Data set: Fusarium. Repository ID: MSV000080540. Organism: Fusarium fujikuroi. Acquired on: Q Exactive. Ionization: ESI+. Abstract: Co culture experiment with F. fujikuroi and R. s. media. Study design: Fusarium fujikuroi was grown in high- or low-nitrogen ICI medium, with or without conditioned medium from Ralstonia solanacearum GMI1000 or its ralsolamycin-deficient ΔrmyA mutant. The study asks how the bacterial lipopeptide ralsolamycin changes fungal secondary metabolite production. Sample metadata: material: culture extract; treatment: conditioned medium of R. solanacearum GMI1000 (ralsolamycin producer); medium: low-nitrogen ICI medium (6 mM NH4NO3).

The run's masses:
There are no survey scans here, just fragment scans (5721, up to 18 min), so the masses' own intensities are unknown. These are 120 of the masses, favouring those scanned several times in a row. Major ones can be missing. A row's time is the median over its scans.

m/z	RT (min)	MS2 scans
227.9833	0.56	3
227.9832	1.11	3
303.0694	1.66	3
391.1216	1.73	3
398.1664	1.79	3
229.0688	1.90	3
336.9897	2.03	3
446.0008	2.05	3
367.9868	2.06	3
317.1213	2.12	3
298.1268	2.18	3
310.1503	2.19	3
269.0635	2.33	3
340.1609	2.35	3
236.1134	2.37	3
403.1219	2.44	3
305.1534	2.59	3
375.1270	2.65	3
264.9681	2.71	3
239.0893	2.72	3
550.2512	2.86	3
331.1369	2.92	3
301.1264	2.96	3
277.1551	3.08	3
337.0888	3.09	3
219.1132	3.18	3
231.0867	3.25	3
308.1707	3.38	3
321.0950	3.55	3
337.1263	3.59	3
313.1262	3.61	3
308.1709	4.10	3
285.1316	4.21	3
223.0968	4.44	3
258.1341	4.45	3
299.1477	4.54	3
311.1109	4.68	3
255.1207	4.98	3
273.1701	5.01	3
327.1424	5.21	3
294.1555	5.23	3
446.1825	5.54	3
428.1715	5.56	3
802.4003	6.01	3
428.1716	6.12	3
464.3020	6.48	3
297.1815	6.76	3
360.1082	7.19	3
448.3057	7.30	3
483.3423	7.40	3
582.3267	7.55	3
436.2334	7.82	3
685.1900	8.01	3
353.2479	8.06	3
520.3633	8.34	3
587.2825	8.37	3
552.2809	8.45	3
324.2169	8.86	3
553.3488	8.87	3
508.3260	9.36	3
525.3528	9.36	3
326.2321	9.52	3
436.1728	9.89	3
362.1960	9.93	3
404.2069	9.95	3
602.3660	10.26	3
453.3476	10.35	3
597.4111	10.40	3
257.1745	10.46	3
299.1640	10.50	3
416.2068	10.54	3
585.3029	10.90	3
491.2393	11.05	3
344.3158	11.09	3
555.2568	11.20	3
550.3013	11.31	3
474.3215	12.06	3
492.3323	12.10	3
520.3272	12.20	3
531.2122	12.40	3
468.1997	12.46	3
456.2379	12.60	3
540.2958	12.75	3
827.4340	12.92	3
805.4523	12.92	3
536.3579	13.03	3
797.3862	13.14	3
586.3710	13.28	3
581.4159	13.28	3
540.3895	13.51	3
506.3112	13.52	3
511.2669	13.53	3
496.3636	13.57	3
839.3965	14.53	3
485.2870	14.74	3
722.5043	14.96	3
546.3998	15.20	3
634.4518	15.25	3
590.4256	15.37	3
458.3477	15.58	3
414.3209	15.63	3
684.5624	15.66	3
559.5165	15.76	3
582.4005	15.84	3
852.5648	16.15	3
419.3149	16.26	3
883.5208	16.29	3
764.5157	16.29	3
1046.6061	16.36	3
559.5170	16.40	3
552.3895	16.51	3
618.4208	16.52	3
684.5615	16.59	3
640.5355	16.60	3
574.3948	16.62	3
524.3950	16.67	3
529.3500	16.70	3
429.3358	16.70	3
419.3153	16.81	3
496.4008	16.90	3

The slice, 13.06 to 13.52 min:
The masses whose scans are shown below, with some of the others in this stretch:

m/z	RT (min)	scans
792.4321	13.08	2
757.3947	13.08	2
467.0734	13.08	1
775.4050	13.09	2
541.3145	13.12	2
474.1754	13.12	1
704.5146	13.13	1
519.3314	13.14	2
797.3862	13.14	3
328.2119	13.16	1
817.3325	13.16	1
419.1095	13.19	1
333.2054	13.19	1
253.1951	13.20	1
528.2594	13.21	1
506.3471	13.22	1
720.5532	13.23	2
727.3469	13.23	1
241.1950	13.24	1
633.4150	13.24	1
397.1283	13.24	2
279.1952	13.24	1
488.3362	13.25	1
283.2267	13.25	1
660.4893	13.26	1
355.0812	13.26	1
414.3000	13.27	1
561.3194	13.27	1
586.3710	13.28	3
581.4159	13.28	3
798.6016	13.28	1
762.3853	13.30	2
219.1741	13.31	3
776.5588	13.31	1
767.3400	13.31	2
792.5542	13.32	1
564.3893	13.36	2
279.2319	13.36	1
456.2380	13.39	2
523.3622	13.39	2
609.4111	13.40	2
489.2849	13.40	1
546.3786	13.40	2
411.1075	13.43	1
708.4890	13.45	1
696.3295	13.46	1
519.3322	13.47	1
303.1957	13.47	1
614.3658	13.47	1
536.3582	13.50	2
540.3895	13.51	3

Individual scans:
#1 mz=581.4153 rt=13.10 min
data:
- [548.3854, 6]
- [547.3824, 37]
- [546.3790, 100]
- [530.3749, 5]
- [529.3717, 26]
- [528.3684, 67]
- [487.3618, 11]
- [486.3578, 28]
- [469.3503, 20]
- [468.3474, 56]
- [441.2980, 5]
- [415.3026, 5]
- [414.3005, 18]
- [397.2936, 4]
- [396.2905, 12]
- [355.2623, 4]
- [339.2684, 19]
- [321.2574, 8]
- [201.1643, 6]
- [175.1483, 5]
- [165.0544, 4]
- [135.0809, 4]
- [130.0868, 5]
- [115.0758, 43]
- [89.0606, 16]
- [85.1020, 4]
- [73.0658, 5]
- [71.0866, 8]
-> Precursor loses H2O + NH3 to 546.3790. C32H57N2O7+; most likely C32H53NO7 as [M+NH4]+. No structure assigned.

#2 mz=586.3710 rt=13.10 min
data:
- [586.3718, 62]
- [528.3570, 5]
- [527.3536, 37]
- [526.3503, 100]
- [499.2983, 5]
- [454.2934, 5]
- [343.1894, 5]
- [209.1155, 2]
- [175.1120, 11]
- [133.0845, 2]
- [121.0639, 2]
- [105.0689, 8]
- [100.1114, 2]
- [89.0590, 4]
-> Elutes with scan 1, and together they fit one molecule, C32H53NO7, as [M+NH4]+ there and [M+Na]+ here. That would make the ion C32H53NNaO7+.

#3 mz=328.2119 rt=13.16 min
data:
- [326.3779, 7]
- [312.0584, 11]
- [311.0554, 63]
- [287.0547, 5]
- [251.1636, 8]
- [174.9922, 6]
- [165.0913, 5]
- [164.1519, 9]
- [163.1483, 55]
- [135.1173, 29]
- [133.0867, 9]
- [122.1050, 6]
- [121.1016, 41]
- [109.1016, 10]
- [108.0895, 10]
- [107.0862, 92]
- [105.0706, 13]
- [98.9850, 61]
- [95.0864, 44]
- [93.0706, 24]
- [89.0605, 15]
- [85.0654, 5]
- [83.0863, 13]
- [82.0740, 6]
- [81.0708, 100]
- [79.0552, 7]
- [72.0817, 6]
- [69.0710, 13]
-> Composition C17H30NO5+; not identified further.

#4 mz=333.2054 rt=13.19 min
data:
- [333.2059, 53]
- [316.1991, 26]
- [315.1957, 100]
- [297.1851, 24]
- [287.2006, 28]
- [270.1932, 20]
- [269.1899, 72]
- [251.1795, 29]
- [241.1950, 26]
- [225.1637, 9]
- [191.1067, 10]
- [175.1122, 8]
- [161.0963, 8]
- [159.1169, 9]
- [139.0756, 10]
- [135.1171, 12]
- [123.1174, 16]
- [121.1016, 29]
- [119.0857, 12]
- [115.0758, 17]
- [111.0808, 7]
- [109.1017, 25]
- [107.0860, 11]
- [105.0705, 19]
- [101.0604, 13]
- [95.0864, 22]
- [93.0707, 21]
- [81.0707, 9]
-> C20H29O4+; most likely C20H28O4 as [M+H]+. No structure assigned.

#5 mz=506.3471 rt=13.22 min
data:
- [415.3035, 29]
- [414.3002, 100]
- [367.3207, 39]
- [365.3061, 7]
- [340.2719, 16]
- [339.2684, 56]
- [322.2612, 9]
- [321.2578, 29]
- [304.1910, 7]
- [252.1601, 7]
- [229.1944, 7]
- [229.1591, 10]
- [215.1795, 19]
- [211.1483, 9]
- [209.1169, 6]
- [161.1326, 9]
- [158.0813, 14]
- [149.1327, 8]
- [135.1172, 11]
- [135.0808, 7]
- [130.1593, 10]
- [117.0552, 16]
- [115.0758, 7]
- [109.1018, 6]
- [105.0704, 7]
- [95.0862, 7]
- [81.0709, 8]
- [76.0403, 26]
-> C29H48NO6+; most likely C29H47NO6 as [M+H]+. No structure assigned. Likely class: Steroids and steroid derivatives.
Ranked candidates for C29H47NO6 [M+H]+:
  CCC(=O)OC1CC2C(CCC3CC(O)CCC32C)C2CCC(C(C)CCC(=O)NCC(=O)O)C12C 8%
  CCC(=O)OC1CCC2(C)C(CCC3C2CC(O)C2(C)C(C(C)CCC(=O)NCC(=O)O)CCC32)C1 (in silico) 8%
  other 84%

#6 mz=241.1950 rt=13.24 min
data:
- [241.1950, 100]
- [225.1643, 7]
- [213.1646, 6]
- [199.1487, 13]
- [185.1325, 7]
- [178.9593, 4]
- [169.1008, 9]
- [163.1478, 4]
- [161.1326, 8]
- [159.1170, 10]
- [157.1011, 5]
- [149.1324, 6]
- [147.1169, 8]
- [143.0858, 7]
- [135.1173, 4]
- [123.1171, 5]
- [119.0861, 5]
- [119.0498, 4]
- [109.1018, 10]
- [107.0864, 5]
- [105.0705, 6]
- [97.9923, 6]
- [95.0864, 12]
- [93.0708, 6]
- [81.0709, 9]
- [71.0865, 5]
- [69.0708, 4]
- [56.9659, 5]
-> Composition C18H25+; not identified further.

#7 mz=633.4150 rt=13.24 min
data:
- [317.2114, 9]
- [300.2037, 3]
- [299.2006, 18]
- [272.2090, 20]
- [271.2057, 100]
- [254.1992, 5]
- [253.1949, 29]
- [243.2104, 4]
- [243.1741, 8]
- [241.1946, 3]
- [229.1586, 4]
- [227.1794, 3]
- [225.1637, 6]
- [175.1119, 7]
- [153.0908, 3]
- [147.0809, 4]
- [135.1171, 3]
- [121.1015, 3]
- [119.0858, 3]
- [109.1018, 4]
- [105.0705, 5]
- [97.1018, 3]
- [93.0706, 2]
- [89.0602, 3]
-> Composition C40H57O6+; not identified further.
Ranked candidates for C20H28O3 [2M+H]+:
  C=C1C(=O)C23CCC4C(C)(C(=O)O)CCCC4(C)C2CCC1C3 7%
  C=C1C(=O)C23CCC1CC2C1(C)CCCC(C)(C(=O)O)C1CC3 4%
  other 89%

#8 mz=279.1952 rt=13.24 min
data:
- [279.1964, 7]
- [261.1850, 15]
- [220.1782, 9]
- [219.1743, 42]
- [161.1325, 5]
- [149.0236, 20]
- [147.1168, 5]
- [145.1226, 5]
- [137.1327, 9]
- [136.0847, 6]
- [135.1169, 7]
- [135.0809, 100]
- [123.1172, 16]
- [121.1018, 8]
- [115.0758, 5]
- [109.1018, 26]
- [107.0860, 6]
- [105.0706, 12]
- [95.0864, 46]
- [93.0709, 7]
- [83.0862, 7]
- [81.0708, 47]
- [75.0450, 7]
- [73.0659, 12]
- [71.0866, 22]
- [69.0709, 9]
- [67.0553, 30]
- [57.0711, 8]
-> Composition C17H27O3+; not identified further.

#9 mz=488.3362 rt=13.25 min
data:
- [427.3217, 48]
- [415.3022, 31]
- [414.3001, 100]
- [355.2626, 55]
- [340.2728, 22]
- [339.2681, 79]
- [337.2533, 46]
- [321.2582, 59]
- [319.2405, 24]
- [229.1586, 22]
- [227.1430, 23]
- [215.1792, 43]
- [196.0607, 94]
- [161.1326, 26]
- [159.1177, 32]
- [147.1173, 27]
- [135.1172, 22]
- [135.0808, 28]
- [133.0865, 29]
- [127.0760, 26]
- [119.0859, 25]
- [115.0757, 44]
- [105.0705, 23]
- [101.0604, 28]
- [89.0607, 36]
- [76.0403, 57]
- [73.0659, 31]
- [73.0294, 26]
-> Tentative composition C29H46NO5+.

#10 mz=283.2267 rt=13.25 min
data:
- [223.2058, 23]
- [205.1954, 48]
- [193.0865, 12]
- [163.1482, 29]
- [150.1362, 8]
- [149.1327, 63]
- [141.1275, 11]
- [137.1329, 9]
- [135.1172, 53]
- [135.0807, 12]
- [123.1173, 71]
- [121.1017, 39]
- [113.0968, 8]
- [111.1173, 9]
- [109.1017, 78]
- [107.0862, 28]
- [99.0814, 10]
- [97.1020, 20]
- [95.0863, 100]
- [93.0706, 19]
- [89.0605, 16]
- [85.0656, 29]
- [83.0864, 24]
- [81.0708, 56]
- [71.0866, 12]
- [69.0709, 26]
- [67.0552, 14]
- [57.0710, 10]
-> Precursor loses C2H4O2 to 223.2058. C17H31O3+; most likely C17H30O3 as [M+H]+. No structure assigned.

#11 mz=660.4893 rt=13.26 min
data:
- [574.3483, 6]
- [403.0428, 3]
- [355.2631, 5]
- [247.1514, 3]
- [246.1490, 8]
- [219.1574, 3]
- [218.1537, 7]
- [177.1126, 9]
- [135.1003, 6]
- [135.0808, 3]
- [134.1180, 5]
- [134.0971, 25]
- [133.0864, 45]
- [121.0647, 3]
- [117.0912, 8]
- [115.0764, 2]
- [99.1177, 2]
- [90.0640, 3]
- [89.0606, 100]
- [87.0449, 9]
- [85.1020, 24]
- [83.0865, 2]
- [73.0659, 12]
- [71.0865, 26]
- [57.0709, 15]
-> Composition C32H70NO12+; not identified further. Likely class: Organooxygen compounds.

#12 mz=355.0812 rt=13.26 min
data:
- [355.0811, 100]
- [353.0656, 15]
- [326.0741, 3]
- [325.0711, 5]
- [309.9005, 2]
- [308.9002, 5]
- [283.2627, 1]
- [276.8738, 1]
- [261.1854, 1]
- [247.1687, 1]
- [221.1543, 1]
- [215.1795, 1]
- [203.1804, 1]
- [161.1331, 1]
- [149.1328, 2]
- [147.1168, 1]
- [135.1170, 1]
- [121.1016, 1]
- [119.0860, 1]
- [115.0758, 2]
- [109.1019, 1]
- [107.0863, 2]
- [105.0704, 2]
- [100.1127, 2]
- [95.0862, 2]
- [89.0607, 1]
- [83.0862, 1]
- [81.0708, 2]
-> Precursor loses CH2O to 325.0711. Tentative composition C19H15O7+.

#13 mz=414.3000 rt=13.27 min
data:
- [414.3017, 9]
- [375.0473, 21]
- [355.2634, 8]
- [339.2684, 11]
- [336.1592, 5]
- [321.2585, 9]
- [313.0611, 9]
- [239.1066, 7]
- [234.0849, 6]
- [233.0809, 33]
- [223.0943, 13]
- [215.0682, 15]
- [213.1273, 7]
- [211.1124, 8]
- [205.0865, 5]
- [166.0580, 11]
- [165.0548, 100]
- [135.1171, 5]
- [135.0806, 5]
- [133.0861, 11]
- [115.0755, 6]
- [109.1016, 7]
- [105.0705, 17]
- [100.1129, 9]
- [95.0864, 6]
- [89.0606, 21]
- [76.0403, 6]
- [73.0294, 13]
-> Precursor loses C2H5NO2 to 339.2684. Tentative composition C26H40NO3+. May be an in-source fragment.

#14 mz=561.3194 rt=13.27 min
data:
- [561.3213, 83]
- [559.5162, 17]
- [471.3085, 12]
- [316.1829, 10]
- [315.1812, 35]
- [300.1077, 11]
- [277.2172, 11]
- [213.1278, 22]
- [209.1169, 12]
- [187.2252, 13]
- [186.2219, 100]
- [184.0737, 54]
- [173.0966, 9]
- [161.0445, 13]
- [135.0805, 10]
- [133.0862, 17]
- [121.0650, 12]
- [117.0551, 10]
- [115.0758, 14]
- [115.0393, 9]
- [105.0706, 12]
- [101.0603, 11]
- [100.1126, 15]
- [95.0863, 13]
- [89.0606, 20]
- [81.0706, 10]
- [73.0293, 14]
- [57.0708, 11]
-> Fragments with one fitting formula: 133.0862 C6H13O3+, 115.0758 C6H11O2+, 100.1126 C6H14N+, 89.0606 C4H9O2+, 73.0293 C3H5O2+. Formula: undetermined. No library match.

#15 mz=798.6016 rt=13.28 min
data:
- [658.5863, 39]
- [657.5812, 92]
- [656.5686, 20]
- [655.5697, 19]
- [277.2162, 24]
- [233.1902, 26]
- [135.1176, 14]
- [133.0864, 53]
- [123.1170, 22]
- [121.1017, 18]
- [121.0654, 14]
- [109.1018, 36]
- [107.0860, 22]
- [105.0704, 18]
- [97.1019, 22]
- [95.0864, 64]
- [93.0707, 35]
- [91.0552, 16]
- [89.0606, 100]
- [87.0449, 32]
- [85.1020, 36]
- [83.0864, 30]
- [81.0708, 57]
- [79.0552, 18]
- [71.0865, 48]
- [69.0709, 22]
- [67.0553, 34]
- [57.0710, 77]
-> Composition C45H85NO8P+; not identified further. Likely class: Glycerophospholipids.

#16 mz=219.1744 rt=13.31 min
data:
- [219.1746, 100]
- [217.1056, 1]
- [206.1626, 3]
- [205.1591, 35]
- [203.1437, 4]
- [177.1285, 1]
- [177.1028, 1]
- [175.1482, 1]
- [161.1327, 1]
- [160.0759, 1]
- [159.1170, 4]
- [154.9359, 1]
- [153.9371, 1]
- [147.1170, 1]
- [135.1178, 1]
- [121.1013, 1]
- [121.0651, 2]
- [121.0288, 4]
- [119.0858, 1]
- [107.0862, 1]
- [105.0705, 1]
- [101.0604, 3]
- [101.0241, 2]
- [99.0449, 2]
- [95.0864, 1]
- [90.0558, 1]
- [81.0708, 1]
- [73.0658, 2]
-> Composition C15H23O+; not identified further.
Ranked candidates for C15H24O2 [M+H-H2O]+:
  2,6-di-tert-butyl-4-methoxyphenol, COc1cc(C(C)(C)C)c(O)c(C(C)(C)C)c1 12%
  3,5-Di-tert-butyl-4-hydroxybenzyl alcohol, CC(C)(C)c1cc(CO)cc(C(C)(C)C)c1O 10%
  other 78%

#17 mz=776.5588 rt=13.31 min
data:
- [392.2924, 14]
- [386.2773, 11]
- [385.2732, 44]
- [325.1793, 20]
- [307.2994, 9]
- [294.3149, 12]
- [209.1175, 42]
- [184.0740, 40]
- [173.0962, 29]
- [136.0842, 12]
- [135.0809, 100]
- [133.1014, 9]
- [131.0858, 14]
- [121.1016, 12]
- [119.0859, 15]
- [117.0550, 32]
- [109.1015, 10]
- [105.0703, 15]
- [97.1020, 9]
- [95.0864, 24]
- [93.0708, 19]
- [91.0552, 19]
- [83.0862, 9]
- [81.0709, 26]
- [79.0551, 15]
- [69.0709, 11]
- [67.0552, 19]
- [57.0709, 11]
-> Composition C45H79NO7P+; not identified further. Likely class: Glycerophospholipids.

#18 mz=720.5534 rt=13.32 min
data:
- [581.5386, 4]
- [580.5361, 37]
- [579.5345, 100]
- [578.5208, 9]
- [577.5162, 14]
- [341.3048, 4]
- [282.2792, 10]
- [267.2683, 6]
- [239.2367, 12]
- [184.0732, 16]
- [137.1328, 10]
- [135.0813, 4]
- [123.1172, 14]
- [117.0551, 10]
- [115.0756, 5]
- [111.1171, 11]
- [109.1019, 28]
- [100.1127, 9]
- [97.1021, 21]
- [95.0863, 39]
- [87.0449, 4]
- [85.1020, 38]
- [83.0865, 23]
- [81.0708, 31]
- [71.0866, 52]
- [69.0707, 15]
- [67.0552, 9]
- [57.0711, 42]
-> Composition C39H79NO8P+; not identified further. Likely class: Glycerophospholipids.

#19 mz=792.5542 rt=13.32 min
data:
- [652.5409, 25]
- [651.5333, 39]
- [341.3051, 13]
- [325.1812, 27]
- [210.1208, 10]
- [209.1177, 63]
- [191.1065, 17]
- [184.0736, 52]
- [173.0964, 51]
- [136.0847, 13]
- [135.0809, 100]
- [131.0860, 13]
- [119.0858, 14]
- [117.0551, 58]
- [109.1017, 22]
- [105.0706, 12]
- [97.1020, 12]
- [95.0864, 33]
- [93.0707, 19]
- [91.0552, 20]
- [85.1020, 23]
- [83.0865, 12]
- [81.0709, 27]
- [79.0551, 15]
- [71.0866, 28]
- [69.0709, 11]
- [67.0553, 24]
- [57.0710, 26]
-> Composition C45H79NO8P+; not identified further. Likely class: Glycerophospholipids.

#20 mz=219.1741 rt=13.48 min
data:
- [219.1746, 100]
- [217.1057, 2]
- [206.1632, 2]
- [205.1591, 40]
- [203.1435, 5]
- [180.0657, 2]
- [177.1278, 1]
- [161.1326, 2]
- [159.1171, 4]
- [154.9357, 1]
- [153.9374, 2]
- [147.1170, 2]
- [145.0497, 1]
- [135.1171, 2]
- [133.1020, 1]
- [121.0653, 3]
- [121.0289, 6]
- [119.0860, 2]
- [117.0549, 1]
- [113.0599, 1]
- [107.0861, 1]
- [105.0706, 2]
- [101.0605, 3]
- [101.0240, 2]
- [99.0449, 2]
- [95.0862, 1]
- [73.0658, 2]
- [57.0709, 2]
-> Composition C15H23O+; not identified further.
Ranked candidates for C15H24O2 [M+H-H2O]+:
  2,6-di-tert-butyl-4-methoxyphenol, COc1cc(C(C)(C)C)c(O)c(C(C)(C)C)c1 12%
  3,5-Di-tert-butyl-4-hydroxybenzyl alcohol, CC(C)(C)c1cc(CO)cc(C(C)(C)C)c1O 10%
  other 78%

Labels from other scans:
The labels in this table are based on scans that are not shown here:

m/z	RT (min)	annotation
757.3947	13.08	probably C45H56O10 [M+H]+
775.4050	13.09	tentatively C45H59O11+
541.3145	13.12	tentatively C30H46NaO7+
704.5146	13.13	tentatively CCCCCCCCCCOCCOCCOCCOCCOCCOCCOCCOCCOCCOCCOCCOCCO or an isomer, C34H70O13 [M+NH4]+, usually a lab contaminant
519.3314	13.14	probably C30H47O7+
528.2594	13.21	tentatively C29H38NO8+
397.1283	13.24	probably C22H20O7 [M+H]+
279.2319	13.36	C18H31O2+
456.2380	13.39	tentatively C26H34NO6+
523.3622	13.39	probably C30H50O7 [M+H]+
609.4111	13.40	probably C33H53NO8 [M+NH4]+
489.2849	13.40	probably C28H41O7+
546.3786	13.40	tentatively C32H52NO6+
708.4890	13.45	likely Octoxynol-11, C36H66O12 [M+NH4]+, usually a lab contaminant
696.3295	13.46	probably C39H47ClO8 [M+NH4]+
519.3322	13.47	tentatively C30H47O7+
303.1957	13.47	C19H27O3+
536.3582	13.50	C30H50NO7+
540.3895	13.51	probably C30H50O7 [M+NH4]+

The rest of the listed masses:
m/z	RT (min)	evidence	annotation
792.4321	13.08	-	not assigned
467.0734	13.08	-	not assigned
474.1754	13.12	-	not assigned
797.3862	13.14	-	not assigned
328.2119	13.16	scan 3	C17H30NO5+
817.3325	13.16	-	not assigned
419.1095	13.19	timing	probably [M+Na]+ of the molecule that gives 397.1283 (C22H20O7)
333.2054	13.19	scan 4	probably C20H28O4 [M+H]+
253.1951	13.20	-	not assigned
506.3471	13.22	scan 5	probably C29H47NO6 [M+H]+
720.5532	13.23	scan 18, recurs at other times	C39H79NO8P+ (perhaps background, or a peak's tail)
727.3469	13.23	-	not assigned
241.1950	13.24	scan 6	C18H25+
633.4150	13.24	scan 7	C40H57O6+
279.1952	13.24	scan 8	C17H27O3+
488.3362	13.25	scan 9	tentatively C29H46NO5+
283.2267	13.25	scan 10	probably C17H30O3 [M+H]+
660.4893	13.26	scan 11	C32H70NO12+
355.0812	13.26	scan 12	tentatively C19H15O7+
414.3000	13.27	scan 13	tentatively C26H40NO3+
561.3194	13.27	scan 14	not assigned
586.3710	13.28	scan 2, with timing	probably [M+Na]+ of the molecule that gives 581.4159 (C32H53NO7)
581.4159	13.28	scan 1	probably C32H53NO7 [M+NH4]+
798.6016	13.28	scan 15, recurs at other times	C45H85NO8P+ (perhaps background, or a peak's tail)
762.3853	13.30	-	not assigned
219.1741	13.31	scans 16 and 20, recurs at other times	C15H23O+ (perhaps background, or a peak's tail)
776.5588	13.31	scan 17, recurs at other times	C45H79NO7P+ (perhaps background, or a peak's tail)
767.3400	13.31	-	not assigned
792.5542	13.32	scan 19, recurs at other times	C45H79NO8P+ (perhaps background, or a peak's tail)
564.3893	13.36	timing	probably [M+H]+ of the molecule that gives 581.4159 (C32H53NO7)
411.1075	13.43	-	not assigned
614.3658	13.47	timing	probably [M+Na]+ of the molecule that gives 609.4111 (C33H53NO8)

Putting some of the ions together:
- At 13.24 min, 2 masses probably come from one molecule, C22H20O7: 397.1283 [M+H]+ and 419.1095 [M+Na]+.
- At 13.28 min, 3 masses probably come from one molecule, C32H53NO7: 581.4159 [M+NH4]+, 564.3893 [M+H]+ and 586.3710 [M+Na]+.
- At 13.40 min, 2 masses probably come from one molecule, C33H53NO8: 609.4111 [M+NH4]+ and 614.3658 [M+Na]+.